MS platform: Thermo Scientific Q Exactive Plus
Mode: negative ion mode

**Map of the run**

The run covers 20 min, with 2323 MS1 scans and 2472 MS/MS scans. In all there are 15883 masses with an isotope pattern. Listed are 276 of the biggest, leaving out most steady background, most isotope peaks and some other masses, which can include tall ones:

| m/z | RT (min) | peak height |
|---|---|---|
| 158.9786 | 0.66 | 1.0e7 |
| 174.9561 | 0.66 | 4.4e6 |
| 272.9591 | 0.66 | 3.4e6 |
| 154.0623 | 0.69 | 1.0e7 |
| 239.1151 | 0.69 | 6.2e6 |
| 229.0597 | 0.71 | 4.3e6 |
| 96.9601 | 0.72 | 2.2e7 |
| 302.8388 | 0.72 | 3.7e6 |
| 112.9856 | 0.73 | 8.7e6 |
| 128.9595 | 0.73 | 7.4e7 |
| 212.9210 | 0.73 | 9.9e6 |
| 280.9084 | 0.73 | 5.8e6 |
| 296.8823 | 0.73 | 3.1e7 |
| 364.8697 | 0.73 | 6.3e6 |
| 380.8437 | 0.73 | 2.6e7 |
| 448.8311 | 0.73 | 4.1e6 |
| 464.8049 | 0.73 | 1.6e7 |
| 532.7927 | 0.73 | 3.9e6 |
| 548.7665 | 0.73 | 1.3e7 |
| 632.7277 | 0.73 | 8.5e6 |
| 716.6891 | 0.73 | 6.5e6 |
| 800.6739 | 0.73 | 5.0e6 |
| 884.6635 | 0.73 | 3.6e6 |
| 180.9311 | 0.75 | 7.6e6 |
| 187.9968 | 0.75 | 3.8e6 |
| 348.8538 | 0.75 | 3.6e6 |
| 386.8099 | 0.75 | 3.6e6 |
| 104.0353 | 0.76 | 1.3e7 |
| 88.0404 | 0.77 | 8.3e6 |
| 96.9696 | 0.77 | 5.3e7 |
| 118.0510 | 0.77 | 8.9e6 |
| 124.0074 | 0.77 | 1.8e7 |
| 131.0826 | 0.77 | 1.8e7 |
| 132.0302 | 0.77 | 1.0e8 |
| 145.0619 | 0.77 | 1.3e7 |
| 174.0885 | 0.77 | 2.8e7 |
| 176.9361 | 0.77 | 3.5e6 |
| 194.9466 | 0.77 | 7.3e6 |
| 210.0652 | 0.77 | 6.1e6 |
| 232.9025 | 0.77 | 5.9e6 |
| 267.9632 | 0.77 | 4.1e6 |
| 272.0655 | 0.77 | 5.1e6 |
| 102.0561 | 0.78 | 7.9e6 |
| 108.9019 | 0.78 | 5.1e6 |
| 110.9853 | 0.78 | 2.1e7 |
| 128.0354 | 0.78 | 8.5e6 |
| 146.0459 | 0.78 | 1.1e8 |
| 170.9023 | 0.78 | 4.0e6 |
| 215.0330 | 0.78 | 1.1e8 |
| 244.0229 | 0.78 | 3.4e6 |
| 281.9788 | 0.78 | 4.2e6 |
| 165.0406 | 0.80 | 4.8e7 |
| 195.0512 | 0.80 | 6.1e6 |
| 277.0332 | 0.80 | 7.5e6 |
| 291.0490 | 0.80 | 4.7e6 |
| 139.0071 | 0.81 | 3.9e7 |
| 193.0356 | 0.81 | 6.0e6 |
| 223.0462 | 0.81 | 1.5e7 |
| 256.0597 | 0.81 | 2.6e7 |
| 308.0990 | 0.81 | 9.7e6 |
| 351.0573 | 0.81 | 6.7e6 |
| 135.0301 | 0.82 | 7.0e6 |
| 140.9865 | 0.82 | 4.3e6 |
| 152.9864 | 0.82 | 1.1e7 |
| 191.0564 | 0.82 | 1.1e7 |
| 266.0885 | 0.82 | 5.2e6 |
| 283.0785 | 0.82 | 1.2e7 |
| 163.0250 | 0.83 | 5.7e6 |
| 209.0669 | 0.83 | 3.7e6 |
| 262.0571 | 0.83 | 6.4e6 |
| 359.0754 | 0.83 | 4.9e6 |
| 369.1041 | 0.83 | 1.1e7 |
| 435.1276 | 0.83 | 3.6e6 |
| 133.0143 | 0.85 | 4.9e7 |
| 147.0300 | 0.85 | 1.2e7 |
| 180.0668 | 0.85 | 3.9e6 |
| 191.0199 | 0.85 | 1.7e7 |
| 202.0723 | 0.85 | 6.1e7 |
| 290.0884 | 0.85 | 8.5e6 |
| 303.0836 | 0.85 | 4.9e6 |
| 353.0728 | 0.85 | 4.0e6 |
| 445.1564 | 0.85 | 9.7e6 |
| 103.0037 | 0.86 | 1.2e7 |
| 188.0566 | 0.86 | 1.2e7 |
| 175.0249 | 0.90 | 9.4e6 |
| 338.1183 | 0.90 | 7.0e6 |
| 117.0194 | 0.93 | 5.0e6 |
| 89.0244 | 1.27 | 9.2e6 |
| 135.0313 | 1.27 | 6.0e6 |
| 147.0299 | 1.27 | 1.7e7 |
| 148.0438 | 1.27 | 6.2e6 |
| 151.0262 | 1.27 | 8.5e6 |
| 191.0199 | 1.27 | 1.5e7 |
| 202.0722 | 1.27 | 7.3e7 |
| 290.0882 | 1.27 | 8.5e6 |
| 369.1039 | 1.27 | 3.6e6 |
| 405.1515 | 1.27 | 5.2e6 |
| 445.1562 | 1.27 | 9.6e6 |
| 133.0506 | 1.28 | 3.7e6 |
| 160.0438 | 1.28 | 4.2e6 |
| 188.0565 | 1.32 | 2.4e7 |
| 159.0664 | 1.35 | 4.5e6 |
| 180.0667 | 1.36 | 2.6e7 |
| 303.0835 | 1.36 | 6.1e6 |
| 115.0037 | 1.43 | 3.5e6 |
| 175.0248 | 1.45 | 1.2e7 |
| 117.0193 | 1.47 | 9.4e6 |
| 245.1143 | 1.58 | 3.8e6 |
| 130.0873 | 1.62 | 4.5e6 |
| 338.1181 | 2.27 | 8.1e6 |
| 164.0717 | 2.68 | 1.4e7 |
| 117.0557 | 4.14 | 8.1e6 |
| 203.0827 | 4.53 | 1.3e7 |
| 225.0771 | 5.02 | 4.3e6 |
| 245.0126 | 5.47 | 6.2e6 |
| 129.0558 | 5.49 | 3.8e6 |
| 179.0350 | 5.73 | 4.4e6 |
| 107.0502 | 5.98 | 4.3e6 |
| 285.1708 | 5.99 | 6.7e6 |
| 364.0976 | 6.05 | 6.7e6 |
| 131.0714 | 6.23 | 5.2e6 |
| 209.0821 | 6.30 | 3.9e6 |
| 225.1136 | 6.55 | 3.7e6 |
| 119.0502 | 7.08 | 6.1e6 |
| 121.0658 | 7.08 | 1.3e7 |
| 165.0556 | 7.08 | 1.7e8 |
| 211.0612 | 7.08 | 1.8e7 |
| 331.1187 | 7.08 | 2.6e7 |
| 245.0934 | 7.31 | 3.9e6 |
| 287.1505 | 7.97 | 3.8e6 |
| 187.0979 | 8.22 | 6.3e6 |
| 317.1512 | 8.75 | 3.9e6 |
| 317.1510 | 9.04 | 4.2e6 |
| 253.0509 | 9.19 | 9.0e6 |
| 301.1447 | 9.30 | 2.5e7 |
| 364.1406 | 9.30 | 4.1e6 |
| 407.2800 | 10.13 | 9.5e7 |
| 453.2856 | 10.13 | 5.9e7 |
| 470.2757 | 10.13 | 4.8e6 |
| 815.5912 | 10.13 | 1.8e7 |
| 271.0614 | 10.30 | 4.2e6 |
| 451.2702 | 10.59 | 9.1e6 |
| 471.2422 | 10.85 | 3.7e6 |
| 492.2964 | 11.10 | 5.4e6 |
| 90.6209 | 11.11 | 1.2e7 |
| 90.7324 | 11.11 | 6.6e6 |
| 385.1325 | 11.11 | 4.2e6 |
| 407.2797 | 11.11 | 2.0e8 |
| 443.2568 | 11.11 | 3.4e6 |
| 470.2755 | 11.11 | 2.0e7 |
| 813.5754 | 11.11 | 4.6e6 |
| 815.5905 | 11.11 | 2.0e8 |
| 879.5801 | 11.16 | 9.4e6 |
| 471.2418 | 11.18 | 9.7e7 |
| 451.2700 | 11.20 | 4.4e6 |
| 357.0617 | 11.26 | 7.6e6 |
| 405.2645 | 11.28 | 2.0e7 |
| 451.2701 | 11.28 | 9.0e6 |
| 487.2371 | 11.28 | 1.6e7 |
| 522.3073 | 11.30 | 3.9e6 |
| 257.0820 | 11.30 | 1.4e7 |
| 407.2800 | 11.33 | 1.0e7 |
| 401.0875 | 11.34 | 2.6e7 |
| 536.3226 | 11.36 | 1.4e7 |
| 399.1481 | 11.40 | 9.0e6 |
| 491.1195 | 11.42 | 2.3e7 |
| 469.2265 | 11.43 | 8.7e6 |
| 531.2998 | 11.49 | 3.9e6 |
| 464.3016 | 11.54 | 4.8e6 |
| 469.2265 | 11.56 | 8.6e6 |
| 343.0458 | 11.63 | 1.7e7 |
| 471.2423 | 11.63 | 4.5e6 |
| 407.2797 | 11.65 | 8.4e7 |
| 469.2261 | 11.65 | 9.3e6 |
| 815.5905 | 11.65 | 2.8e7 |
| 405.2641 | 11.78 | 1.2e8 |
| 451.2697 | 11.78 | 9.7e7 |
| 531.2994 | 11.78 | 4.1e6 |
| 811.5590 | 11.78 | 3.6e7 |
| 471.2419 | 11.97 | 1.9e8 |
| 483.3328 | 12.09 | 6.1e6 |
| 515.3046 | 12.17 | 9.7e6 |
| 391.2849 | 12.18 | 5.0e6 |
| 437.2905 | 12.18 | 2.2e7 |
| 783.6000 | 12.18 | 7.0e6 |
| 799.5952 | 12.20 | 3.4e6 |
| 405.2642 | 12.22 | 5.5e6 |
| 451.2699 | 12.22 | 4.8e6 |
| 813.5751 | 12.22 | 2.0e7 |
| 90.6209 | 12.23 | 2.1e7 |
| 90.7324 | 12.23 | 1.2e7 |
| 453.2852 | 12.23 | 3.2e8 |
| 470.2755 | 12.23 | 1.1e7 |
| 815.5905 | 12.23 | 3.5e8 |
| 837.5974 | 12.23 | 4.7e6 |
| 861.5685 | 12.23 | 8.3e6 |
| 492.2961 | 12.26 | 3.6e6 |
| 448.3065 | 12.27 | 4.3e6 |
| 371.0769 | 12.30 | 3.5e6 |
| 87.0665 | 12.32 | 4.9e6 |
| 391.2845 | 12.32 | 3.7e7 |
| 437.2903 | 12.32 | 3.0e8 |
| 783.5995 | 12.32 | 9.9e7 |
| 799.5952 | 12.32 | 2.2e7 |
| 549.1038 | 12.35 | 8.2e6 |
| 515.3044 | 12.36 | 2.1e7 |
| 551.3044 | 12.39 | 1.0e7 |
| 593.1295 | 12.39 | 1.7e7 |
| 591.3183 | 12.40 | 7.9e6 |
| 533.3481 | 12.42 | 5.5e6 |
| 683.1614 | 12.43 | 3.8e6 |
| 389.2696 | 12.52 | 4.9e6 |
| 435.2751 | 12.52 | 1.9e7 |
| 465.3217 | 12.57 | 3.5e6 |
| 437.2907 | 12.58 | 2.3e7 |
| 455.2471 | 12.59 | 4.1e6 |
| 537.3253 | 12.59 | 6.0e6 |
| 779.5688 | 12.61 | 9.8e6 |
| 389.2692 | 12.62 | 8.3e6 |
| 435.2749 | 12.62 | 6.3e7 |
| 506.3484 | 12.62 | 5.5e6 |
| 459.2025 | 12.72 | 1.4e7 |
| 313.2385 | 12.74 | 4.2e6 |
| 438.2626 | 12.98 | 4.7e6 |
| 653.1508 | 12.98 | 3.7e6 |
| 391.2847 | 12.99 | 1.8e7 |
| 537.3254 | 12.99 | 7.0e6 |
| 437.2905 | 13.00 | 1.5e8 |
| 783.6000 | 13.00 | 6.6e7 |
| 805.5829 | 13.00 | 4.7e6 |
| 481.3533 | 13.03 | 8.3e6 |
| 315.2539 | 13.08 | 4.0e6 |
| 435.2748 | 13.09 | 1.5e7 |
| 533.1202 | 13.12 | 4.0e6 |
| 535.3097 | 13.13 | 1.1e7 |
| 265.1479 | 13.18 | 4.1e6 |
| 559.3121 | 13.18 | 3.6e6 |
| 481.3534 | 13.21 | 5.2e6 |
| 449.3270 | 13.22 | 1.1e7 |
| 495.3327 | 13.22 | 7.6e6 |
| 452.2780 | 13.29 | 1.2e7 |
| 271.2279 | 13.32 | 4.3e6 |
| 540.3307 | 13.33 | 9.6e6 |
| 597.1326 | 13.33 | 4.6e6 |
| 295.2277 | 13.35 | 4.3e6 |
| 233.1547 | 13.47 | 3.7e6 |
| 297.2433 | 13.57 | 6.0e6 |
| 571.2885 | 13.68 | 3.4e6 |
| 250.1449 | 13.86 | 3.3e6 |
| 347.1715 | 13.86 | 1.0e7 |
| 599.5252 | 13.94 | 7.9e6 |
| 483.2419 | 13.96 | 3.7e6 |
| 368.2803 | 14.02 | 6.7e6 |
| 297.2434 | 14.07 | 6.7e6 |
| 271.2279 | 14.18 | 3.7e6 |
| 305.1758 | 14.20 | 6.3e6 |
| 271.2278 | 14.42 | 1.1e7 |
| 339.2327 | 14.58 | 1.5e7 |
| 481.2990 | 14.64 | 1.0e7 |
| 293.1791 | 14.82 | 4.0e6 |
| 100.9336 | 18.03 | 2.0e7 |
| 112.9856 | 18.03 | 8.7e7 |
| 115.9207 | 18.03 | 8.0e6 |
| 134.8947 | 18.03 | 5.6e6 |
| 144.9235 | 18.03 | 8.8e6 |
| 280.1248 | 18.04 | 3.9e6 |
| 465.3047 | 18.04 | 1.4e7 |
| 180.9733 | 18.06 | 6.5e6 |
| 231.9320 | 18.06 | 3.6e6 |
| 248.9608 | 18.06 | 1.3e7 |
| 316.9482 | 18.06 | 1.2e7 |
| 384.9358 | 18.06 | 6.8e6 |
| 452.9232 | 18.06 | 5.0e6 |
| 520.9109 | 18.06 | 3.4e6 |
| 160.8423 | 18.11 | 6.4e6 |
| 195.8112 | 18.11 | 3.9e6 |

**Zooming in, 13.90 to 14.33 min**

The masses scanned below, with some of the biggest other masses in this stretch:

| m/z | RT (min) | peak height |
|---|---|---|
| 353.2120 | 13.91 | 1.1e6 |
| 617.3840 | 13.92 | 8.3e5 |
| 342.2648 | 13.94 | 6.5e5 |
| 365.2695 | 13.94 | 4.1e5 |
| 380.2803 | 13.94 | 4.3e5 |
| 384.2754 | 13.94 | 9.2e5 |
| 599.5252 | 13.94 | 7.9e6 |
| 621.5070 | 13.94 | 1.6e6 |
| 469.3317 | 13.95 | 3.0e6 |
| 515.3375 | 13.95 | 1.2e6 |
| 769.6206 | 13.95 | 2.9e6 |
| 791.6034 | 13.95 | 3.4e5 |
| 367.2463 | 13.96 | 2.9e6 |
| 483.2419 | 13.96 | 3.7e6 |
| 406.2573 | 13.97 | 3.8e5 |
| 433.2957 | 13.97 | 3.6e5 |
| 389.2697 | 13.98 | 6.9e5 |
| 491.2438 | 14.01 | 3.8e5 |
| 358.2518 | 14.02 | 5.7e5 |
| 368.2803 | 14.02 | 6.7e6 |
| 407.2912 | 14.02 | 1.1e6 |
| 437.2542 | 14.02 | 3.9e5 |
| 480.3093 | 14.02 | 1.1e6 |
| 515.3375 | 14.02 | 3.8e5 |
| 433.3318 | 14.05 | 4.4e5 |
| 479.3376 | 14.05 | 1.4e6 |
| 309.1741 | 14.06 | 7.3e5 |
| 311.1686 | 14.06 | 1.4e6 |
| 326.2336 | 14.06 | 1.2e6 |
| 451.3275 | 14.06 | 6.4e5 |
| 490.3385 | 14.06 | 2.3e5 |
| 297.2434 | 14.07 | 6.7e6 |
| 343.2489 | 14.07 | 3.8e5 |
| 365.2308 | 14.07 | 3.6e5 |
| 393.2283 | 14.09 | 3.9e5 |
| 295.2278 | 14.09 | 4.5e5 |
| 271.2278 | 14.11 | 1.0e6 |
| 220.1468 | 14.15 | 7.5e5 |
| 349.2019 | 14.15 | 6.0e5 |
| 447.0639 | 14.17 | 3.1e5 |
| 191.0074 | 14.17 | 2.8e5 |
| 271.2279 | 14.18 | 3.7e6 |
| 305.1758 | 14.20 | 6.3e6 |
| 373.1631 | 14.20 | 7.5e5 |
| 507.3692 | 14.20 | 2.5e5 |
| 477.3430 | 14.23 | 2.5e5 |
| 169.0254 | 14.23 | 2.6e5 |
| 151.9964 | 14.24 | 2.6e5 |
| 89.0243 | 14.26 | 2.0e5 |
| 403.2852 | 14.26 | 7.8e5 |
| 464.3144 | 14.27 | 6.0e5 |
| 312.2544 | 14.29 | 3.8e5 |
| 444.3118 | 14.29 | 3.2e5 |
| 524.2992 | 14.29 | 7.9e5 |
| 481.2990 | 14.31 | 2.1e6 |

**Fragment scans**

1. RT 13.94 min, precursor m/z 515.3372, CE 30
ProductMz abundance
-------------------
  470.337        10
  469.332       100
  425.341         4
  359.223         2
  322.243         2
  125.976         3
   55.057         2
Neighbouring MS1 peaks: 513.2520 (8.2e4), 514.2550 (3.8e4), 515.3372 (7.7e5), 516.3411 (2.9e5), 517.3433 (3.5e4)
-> The ion is C31H47O6-. (p = 1.00). Likely class: Prenol lipids.
Annotated peaks: 425.341 C29H45O2- | 469.332 C30H45O4-

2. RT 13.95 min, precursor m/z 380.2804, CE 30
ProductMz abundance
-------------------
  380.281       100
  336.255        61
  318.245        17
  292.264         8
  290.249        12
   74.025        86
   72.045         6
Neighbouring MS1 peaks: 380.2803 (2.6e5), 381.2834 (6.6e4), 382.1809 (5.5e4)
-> Ion C22H38NO4-, likely [M-H]- of C22H39NO4; structure open. (p = 0.99). Likely class: Carboxylic acids and derivatives.
Annotated peaks: 72.045 C3H6NO- | 74.025 C2H4NO2- | 290.249 C19H32NO- | 292.264 C19H34NO- | 318.245 C20H32NO2- | 336.255 C20H34NO3- | 380.281 C22H38NO4- (precursor)

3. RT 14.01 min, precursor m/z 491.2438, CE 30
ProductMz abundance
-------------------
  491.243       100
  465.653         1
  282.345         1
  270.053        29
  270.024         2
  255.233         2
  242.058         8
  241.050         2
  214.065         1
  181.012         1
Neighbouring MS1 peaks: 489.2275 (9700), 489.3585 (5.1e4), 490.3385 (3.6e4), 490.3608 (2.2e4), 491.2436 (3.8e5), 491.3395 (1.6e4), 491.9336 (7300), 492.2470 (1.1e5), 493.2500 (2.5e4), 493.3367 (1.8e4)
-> Tentative composition C30H35O6-. (p = 0.90). Likely class: Neoflavonoids.
Annotated peaks: 241.050 C14H9O4- | 242.058 C14H10O4-• | 270.053 C15H10O5-• | 491.243 C30H35O6- (precursor)

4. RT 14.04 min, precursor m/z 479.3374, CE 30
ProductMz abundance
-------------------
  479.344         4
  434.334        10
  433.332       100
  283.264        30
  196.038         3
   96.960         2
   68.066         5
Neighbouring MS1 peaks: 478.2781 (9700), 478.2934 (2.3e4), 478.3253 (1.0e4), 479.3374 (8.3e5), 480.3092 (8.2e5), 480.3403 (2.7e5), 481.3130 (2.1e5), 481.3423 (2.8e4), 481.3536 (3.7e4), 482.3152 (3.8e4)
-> Tentative composition C28H47O6-. (p = 0.83).
Annotated peaks: 283.264 C18H35O2- | 433.332 C27H45O4-

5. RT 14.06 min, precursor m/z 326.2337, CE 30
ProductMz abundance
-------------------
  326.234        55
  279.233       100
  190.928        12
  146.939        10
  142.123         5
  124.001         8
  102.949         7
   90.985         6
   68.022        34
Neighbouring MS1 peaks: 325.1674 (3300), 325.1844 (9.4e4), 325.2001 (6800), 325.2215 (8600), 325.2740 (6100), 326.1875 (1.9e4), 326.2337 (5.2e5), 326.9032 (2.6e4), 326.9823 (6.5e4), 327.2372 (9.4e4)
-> Ion C18H32NO4-, likely [M-H]- of C18H33NO4; structure open.

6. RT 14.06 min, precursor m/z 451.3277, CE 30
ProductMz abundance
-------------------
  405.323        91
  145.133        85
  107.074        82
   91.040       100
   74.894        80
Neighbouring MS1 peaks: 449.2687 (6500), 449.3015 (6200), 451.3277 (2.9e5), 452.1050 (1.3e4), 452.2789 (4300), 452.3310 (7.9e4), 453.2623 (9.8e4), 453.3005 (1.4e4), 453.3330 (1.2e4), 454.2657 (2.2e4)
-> Tentative composition C23H47O8-. This scan alone may not settle the call. Much of the strong signal is not assigned to this ion.

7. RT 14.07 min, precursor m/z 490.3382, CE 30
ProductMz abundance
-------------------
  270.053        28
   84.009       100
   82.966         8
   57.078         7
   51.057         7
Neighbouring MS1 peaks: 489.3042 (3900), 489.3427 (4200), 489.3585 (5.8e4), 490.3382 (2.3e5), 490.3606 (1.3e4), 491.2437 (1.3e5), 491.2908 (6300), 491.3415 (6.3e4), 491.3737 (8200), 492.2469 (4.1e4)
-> Ranked ion formulas (unconfirmed): C25H48NO8- 0.28.

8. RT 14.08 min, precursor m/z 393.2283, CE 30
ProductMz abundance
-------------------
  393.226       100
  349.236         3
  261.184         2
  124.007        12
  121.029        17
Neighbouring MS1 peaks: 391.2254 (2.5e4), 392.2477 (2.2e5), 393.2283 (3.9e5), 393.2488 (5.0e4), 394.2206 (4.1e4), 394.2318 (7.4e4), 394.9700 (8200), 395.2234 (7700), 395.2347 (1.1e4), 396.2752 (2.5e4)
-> Tentative composition C22H33O6-. (p = 0.83).
Annotated peaks: 121.029 C7H5O2- | 393.226 C22H33O6- (precursor)

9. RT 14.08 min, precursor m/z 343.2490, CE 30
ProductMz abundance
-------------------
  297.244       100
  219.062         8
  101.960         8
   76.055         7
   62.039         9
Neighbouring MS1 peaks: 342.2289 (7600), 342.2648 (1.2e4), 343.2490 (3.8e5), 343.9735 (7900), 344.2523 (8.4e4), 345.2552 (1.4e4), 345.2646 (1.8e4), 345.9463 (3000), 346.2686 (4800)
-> The ion is C19H35O5-. (p = 1.00).
Annotated peaks: 297.244 C18H33O3-

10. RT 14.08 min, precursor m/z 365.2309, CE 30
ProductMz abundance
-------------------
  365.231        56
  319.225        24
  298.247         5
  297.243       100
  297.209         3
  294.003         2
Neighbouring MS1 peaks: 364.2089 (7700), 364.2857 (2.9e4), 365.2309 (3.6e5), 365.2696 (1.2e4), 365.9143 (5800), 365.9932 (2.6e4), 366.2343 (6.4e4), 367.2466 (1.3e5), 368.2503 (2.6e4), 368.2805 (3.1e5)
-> Comes out with scan 9, and the two masses fit one molecule, C18H34O3, as [M+HCOO]- there and [M-H+HCOONa]- here. So this ion is probably C19H34NaO5-.
Annotated peaks: 297.243 C18H33O3- | 319.225 C18H32NaO3- | 365.231 C19H34NaO5- (precursor)

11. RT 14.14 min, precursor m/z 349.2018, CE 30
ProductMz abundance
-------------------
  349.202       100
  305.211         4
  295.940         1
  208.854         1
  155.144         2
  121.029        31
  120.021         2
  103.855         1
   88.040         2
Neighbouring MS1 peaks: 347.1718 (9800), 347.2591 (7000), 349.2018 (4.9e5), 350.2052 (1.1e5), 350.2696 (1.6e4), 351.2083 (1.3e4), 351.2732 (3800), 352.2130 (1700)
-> Ion C20H29O5-, likely [M-H]- of C20H30O5; structure open. (p = 0.80). Likely class: Benzene and substituted derivatives.
Annotated peaks: 121.029 C7H5O2- | 155.144 C10H19O- | 305.211 C19H29O3- | 349.202 C20H29O5- (precursor)
Candidates for C20H30O5 [M-H]-, with the chance of each: CCCCCCCCCCOCCOC(=O)c1ccc(C(=O)O)cc1 (in silico), p=14% | other, p=86%

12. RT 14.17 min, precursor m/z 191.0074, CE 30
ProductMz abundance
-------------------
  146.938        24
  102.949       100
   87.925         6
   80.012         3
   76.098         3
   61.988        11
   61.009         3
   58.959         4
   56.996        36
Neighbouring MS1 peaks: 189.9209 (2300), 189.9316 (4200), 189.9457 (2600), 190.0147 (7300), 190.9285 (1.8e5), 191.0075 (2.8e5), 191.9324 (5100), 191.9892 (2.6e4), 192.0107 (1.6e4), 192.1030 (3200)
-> Tentative composition C6H4N2NaO4-. This ion alone may not settle the call. Much of the strong signal is not assigned to this ion.

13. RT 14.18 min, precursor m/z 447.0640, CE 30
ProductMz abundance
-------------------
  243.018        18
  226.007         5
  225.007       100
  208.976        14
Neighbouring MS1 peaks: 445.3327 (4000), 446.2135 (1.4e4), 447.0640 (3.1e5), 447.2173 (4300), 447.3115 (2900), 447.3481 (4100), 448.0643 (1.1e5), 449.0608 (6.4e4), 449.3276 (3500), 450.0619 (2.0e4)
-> Ranked ion formulas (unconfirmed): C17H20ClN2O8S- 0.27.

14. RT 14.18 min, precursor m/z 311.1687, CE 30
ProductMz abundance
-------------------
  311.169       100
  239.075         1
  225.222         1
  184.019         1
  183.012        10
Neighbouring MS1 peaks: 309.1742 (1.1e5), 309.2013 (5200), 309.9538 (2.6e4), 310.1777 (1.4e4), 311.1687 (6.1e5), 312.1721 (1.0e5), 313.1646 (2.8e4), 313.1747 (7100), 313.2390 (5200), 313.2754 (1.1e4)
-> Ion C17H27O3S-, likely [M-H]- of C17H28O3S; structure open. (p = 0.88). Likely class: Benzene and substituted derivatives.
Annotated peaks: 183.012 C8H7O3S- | 239.075 C12H15O3S- | 311.169 C17H27O3S- (precursor)

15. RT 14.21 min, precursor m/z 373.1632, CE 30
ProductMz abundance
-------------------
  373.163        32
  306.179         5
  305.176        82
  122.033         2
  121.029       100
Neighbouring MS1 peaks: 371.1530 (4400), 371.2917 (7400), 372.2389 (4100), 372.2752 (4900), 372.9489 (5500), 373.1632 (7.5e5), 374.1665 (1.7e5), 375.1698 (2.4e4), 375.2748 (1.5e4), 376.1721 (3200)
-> Ion C19H26NaO6-, likely [M-H+HCOONa]- of C18H26O4; structure open. (p = 0.90). Likely class: Benzene and substituted derivatives. This ion alone may not settle the call.
Annotated peaks: 121.029 C7H5O2- | 305.176 C18H25O4- | 373.163 C19H26NaO6- (precursor)

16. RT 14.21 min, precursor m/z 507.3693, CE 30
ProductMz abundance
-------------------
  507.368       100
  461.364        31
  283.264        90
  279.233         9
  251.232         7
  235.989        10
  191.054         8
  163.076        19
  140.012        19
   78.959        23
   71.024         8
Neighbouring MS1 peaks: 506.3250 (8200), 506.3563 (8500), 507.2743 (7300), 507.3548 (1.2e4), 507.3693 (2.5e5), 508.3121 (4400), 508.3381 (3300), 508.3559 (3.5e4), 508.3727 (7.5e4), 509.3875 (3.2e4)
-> The ion is C30H51O6-. (p = 1.00).
Annotated peaks: 140.012 C6H4O4-• | 163.076 C10H11O2- | 279.233 C18H31O2- | 283.264 C18H35O2- | 461.364 C29H49O4- | 507.368 C30H51O6- (precursor)

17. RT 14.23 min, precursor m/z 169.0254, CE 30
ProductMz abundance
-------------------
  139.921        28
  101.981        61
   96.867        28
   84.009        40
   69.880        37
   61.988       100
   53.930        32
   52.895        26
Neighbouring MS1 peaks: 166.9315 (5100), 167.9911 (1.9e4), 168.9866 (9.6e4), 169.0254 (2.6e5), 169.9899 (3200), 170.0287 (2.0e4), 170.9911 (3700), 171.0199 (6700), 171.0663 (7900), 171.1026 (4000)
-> Tentative composition C6H5N2O4-. Much of the strong signal is not assigned to this ion.

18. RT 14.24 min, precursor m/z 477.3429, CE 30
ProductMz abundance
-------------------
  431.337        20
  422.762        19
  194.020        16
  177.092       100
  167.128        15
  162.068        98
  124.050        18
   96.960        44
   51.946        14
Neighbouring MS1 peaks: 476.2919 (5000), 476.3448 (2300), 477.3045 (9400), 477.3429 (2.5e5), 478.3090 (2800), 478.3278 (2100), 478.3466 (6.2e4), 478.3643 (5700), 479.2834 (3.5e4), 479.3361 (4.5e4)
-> Tentative composition C25H49O8-. This scan alone may not settle the call. (p = 0.72).
Annotated peaks: 162.068 C10H10O2-• | 177.092 C11H13O2- | 431.337 C24H47O6-

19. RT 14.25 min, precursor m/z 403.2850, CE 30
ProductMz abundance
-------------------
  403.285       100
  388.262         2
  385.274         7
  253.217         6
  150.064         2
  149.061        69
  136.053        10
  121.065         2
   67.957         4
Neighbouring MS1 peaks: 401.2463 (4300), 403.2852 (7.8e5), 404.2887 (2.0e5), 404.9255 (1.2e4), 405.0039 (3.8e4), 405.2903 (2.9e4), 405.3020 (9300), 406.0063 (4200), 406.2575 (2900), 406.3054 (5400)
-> Tentatively 11'-Carboxy-gamma-chromanol, Cc1c(O)cc2c(c1C)OC(C)(CCCC(C)CCCC(C)CCC(=O)O)CC2 or a related isomer (C25H40O4, [M-H]-). (p = 0.67). Likely class: Prenol lipids.
Annotated peaks: 136.053 C8H8O2-• | 149.061 C9H9O2- | 253.217 C16H29O2- | 385.274 C25H37O3- | 403.285 C25H39O4- (precursor)

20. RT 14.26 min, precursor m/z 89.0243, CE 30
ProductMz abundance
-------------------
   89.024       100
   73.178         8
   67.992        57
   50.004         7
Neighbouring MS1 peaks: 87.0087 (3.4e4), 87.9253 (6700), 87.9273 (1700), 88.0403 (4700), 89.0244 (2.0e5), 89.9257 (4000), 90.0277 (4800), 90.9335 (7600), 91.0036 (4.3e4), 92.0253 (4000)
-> The ion is C3H5O3-. This scan alone may not settle the call.

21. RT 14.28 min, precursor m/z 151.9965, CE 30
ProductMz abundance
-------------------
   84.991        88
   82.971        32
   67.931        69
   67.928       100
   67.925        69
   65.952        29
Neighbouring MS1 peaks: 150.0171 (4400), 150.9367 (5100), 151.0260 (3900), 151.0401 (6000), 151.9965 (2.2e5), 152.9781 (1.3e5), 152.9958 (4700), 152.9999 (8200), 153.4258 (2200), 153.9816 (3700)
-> Reads as inorganic or metal-containing ion. (p = 0.65)

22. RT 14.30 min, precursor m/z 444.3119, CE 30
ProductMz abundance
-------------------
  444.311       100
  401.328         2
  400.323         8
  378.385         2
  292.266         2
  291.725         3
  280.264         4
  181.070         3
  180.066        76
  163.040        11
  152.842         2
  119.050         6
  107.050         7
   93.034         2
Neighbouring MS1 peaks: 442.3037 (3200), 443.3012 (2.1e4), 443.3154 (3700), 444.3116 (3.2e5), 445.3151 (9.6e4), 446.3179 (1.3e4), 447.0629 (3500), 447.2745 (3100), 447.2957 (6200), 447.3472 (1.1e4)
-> Tentatively the lipid FA 18:1 amide of tyrosine (C27H43NO4, [M-H]-). (p = 0.63).
Annotated peaks: 107.050 C7H7O- | 119.050 C8H7O- | 163.040 C9H7O3- | 180.066 C9H10NO3- | 280.264 C18H34NO- | 400.323 C26H42NO2- | 444.311 C27H42NO4- (precursor)

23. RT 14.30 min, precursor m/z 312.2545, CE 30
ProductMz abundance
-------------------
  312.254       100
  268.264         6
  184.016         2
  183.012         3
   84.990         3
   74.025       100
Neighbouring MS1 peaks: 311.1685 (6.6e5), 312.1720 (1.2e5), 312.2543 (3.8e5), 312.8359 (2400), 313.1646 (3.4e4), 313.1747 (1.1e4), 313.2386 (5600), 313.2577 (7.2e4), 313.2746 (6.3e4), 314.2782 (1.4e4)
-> [M-H]- of C18H35NO3: N-palmitoylglycine, CCCCCCCCCCCCCCCC(=O)NCC(=O)O, or an isomer much like it. (p = 0.94). Likely class: Carboxylic acids and derivatives.
Annotated peaks: 74.025 C2H4NO2- | 268.264 C17H34NO- | 312.254 C18H34NO3- (precursor)

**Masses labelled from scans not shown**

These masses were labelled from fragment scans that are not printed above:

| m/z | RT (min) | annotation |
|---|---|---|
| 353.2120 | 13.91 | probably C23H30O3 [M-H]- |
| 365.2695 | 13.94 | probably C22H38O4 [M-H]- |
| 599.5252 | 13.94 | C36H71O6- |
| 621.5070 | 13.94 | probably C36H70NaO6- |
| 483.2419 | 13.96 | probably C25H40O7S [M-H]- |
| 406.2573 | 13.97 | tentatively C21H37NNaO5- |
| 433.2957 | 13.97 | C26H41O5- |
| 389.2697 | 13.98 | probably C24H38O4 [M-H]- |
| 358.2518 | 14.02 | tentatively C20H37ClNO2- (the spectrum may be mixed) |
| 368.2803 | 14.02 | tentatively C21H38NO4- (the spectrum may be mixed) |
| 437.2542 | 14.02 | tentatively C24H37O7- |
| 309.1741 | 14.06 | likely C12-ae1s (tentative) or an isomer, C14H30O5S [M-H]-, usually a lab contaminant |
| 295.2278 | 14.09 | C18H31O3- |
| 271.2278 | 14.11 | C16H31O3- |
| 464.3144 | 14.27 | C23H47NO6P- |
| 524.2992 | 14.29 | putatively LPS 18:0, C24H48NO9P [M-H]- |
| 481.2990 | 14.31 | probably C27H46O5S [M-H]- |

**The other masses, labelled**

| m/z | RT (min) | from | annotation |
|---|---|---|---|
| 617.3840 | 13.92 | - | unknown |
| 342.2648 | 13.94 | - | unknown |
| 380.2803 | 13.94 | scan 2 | probably C22H39NO4 [M-H]- |
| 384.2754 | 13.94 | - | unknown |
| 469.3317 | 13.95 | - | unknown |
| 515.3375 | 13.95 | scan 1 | C31H47O6- |
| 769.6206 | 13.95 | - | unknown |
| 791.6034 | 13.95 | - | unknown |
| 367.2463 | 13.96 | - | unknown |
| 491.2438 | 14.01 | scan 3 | tentatively C30H35O6- |
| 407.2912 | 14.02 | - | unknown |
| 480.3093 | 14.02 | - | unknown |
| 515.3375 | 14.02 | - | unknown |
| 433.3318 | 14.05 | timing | probably an in-source fragment of the molecule that gives 479.3376 (tentatively C28H47O6-) |
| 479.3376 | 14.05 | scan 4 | tentatively C28H47O6- |
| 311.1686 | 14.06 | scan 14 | probably C17H28O3S [M-H]- |
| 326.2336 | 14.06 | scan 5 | probably C18H33NO4 [M-H]- |
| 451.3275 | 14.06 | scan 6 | tentatively C23H47O8- (the spectrum may be mixed) |
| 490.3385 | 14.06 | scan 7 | unknown |
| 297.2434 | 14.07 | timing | probably [M-H]- of the molecule that gives 343.2489 (C18H34O3) |
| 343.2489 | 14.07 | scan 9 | C19H35O5-, which with 297.2434 and 365.2308 fits [M+HCOO]- of C18H34O3 |
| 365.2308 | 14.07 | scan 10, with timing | probably [M-H+HCOONa]- of the molecule that gives 343.2489 (C18H34O3) |
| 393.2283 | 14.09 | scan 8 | tentatively C22H33O6- |
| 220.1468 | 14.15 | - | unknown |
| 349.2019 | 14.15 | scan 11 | probably C20H30O5 [M-H]- |
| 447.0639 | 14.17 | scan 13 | unknown |
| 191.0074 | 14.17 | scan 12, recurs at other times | tentatively C6H4N2NaO4- (the spectrum may be mixed) (perhaps background, or a peak's tail) |
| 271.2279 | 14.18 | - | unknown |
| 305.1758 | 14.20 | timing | probably [M-H]- of the molecule that gives 373.1631 (C18H26O4) |
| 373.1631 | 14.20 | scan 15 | probably C18H26O4 [M-H+HCOONa]- |
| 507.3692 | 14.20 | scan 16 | C30H51O6- |
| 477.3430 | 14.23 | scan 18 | tentatively C25H49O8- |
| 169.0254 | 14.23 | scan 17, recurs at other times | tentatively C6H5N2O4- (the spectrum may be mixed) (perhaps background, or a peak's tail) |
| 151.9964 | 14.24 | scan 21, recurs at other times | probably an inorganic or metal-containing ion (perhaps background, or a peak's tail) |
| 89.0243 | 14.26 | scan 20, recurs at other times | probably C3H5O3- (perhaps background, or a peak's tail) |
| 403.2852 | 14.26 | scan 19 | tentatively 11'-Carboxy-gamma-chromanol or an isomer, C25H40O4 [M-H]- |
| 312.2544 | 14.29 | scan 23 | N-palmitoylglycine or an isomer, C18H35NO3 [M-H]- |
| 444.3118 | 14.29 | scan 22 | tentatively FA 18:1 amide of tyrosine, C27H43NO4 [M-H]- |

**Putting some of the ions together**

- At 14.07 min, 3 masses probably come from one molecule, C18H34O3: 343.2489 [M+HCOO]-, 297.2434 [M-H]- and 365.2308 [M-H+HCOONa]-.
- At 14.20 min, 2 masses probably come from one molecule, C18H26O4: 373.1631 [M-H+HCOONa]- and 305.1758 [M-H]-.